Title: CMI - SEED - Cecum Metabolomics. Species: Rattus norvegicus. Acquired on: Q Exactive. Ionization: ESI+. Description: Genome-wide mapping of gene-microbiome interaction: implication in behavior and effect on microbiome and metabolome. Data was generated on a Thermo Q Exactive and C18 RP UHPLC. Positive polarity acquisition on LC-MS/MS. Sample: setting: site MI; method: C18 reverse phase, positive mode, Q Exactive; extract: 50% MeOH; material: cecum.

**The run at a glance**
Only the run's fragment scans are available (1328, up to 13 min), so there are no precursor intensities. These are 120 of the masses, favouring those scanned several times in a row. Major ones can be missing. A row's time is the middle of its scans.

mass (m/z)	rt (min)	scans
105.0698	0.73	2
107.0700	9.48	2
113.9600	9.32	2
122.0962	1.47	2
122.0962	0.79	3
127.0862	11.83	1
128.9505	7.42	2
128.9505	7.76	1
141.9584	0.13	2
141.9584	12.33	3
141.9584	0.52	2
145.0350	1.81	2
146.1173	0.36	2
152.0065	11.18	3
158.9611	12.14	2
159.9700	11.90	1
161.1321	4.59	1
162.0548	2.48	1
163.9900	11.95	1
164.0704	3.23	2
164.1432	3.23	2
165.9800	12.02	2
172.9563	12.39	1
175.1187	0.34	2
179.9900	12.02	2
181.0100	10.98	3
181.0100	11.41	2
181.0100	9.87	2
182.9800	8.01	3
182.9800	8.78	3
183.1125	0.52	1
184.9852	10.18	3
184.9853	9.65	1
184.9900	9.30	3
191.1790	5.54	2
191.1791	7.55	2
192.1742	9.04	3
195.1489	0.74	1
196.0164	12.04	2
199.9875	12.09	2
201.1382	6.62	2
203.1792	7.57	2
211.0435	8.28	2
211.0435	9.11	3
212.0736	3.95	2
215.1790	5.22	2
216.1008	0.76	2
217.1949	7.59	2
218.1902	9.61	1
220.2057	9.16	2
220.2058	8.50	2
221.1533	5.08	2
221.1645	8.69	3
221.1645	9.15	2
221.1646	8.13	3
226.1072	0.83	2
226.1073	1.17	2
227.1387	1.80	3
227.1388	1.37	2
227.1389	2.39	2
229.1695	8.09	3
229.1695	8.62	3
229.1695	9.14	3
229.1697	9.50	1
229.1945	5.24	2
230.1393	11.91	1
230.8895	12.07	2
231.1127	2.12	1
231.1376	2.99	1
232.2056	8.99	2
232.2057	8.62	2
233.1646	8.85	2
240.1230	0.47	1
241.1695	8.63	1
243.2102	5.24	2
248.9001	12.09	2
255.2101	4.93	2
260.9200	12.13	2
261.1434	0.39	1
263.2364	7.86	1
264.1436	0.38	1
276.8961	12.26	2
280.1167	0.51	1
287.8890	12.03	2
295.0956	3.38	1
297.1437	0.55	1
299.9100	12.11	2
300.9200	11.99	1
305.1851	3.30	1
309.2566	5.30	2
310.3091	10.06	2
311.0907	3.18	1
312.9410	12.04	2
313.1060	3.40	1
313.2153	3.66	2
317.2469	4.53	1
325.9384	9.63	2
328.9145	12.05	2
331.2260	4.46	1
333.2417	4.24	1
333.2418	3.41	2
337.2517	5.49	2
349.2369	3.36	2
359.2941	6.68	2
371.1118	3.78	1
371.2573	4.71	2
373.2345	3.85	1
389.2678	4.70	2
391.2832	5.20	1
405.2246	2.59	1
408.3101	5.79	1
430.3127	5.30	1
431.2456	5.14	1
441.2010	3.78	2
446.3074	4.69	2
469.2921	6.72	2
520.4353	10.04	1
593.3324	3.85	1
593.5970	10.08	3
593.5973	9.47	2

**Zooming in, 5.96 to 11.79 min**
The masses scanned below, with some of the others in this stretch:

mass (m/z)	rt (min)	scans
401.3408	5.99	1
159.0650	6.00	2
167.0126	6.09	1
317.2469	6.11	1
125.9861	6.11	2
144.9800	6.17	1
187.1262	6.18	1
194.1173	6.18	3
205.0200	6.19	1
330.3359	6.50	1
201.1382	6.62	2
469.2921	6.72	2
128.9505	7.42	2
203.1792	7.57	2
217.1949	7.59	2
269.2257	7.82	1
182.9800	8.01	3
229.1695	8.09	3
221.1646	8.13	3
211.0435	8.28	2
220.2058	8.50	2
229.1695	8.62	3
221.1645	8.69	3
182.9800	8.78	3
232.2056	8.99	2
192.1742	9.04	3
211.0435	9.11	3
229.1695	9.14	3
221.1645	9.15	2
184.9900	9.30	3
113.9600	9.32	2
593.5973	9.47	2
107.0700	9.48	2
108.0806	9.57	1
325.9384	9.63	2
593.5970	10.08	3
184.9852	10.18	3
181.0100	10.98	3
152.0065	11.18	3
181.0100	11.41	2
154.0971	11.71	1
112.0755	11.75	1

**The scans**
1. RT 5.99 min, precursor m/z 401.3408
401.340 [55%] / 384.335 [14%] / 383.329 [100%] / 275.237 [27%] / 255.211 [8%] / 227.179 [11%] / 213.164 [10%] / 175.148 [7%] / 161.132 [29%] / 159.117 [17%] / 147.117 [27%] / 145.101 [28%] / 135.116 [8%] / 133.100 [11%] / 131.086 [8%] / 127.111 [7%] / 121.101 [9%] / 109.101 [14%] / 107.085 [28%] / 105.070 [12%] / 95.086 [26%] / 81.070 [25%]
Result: Ion formula C27H45O2+; adduct and structure open. Likely class: Steroids and steroid derivatives.
Annotated peaks:
81.070 = C6H9+
95.086 = C7H11+
105.070 = C8H9+
107.085 = C8H11+
109.101 = C8H13+
121.101 = C9H13+
127.111 = C8H15O+
131.086 = C10H11+
133.100 = C10H13+
135.116 = C10H15+
145.101 = C11H13+
147.117 = C11H15+
159.117 = C12H15+
161.132 = C12H17+
175.148 = C13H19+
227.179 = C17H23+
255.211 = C19H27+
275.237 = C19H31O+
383.329 = C27H43O+
401.340 = C27H45O2+ precursor

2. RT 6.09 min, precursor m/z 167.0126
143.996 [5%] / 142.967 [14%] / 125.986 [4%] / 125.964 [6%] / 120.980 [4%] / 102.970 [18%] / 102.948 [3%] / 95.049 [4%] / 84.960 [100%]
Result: Reads as inorganic or metal-containing ion.

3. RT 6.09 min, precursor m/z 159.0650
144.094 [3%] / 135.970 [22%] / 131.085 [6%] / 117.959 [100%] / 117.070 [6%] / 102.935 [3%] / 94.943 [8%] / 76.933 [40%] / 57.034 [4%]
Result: Reads as inorganic or metal-containing ion.

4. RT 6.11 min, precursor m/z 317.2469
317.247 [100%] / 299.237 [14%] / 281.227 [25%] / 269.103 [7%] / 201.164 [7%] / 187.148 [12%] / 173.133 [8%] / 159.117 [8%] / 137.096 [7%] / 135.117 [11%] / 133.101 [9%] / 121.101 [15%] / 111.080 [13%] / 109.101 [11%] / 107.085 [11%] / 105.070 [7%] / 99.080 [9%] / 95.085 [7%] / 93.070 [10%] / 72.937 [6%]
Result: Likely formula C21H32O2 ([M+H]+, ion C21H33O2+). Likely class: Steroids and steroid derivatives.
Candidates for C21H32O2 [M+H]+, with the chance of each:
5beta-pregnan-3,20-dione, CC(=O)C1CCC2C3CCC4CC(=O)CCC4(C)C3CCC12C 0.38
CC1=C2CCC3C(CCC4(C)C3CCC4(C)O)C2(C)CCC1=O 0.14
17beta-Hydroxy-4,4-dimethylandrost-5-en-3-one, CC1(C)C(=O)CCC2(C)C1=CCC1C2CCC2(C)C(O)CCC12 0.08
Methylstenbolone, CC1=CC2(C)C(CCC3C2CCC2(C)C3CCC2(C)O)CC1=O 0.05
CCC1CC2C3CCC4CC(=O)CCC4(C)C3CCC2(C)C1=O 0.04
not listed 0.31
Annotated peaks:
93.070 = C7H9+
95.085 = C7H11+
99.080 = C6H11O+
105.070 = C8H9+
107.085 = C8H11+
109.101 = C8H13+
111.080 = C7H11O+
121.101 = C9H13+
133.101 = C10H13+
135.117 = C10H15+
137.096 = C9H13O+
159.117 = C12H15+
173.133 = C13H17+
187.148 = C14H19+
201.164 = C15H21+
299.237 = C21H31O+
317.247 = C21H33O2+ precursor

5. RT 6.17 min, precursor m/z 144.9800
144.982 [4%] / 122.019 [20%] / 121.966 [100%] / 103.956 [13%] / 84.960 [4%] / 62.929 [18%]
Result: Reads as inorganic or metal-containing ion.

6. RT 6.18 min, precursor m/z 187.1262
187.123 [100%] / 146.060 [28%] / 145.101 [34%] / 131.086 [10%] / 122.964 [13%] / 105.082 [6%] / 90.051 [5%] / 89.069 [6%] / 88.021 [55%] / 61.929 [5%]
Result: Formula: undetermined. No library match.

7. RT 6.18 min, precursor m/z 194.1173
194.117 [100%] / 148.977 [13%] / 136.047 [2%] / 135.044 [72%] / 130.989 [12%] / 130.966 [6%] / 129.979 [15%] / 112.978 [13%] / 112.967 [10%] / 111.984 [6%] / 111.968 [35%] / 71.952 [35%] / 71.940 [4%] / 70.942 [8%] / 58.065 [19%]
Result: Likely formula C11H16NO2 ([M]+, ion C11H16NO2+).

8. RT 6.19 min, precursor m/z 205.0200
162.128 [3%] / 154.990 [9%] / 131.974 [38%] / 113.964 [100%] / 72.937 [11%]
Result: Reads as inorganic or metal-containing ion.

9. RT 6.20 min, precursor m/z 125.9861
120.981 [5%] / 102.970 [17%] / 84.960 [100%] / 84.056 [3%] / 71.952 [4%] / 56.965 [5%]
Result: Likely calcium adduct ion: CaC3H4NO2+.

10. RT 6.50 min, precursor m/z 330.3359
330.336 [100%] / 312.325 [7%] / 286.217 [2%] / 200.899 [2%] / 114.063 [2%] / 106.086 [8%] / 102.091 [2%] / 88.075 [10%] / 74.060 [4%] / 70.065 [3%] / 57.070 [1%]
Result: Ion formula C20H44NO2+; adduct and structure open. Likely class: Fatty Acyls.
Annotated peaks:
57.070 = C4H9+
312.325 = C20H42NO+
330.336 = C20H44NO2+ precursor

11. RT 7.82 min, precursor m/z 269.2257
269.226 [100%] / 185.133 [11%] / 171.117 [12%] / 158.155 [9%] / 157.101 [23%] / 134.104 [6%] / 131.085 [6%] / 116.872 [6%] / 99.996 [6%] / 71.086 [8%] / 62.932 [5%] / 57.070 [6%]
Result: Ion formula C20H29+; adduct and structure open.
Annotated peaks:
57.070 = C4H9+
71.086 = C5H11+
131.085 = C10H11+
157.101 = C12H13+
171.117 = C13H15+
185.133 = C14H17+
269.226 = C20H29+ precursor

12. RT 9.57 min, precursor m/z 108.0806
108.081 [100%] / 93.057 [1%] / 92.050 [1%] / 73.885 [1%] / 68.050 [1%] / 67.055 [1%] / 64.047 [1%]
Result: Ion formula C7H10N+; adduct and structure open.
Annotated peaks:
67.055 = C5H7+
68.050 = C4H6N+
92.050 = C6H6N+
93.057 = C6H7N+•
108.081 = C7H10N+ precursor

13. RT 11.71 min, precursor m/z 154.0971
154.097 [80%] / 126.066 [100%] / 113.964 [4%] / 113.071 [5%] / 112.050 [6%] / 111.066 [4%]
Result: Ion formula C7H12N3O+; adduct and structure open.
Annotated peaks:
112.050 = C4H6N3O+
113.071 = C5H9N2O+
126.066 = C5H8N3O+
154.097 = C7H12N3O+ precursor

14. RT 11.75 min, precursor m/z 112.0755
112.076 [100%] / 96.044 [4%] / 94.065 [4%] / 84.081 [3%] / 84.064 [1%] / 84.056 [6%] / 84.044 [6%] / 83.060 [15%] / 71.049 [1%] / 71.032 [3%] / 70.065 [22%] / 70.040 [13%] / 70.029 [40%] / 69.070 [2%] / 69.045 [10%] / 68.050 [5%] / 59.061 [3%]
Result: Likely formula C6H9NO ([M+H]+, ion C6H10NO+).
Candidates for C6H9NO [M+H]+, with the chance of each:
N-Vinyl-2-pyrrolidone, C=CN1CCCC1=O 0.08
2-methyl-3,5-dihydro-2H-pyridin-4-one, CC1CC(=O)CC=N1 0.05
Cc1nc(C)c(C)o1 0.04
4-[(E)-prop-1-enyl]azetidin-2-one, CC=CC1CC(=O)N1 0.03
not listed 0.80
Annotated peaks:
68.050 = C4H6N+
69.070 = C5H9+
70.029 = C3H4NO+
70.065 = C4H8N+
84.044 = C4H6NO+
84.081 = C5H10N+
94.065 = C6H8N+
96.044 = C5H6NO+
112.076 = C6H10NO+ precursor

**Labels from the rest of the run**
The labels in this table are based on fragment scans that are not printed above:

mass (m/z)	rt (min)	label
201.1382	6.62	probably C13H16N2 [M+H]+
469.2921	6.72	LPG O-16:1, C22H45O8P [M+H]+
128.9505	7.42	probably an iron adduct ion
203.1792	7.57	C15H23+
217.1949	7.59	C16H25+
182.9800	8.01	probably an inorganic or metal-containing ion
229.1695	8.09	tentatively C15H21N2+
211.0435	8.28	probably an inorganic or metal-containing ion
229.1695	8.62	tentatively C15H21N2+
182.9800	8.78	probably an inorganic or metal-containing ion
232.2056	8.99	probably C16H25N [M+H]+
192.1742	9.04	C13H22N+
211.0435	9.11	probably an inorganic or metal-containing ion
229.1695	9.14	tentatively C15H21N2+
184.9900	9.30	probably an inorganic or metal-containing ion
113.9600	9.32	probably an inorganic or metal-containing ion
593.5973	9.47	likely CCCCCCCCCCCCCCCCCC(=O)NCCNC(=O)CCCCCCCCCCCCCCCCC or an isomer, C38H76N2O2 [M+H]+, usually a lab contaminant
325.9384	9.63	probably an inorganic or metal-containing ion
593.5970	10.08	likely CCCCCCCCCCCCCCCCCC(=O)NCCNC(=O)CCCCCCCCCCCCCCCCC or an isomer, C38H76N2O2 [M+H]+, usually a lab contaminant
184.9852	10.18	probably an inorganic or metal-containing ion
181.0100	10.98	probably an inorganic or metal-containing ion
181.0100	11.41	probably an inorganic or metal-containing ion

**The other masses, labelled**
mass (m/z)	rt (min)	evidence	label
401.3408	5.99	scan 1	C27H45O2+
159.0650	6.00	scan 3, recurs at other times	probably an inorganic or metal-containing ion (perhaps background, or a peak's tail)
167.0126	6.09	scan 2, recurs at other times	probably an inorganic or metal-containing ion (perhaps background, or a peak's tail)
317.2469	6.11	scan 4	probably C21H32O2 [M+H]+
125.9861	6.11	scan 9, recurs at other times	probably a calcium adduct ion (perhaps background, or a peak's tail)
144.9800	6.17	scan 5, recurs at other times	probably an inorganic or metal-containing ion (perhaps background, or a peak's tail)
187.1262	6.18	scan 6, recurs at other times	unassigned (perhaps background, or a peak's tail)
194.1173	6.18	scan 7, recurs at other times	probably C11H16NO2 [M]+ (perhaps background, or a peak's tail)
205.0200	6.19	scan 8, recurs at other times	probably an inorganic or metal-containing ion (perhaps background, or a peak's tail)
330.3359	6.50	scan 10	C20H44NO2+
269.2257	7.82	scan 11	C20H29+
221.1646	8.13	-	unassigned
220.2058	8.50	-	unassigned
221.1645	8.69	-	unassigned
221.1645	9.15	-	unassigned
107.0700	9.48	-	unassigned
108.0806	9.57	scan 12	C7H10N+
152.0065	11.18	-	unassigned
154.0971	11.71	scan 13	C7H12N3O+
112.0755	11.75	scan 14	probably C6H9NO [M+H]+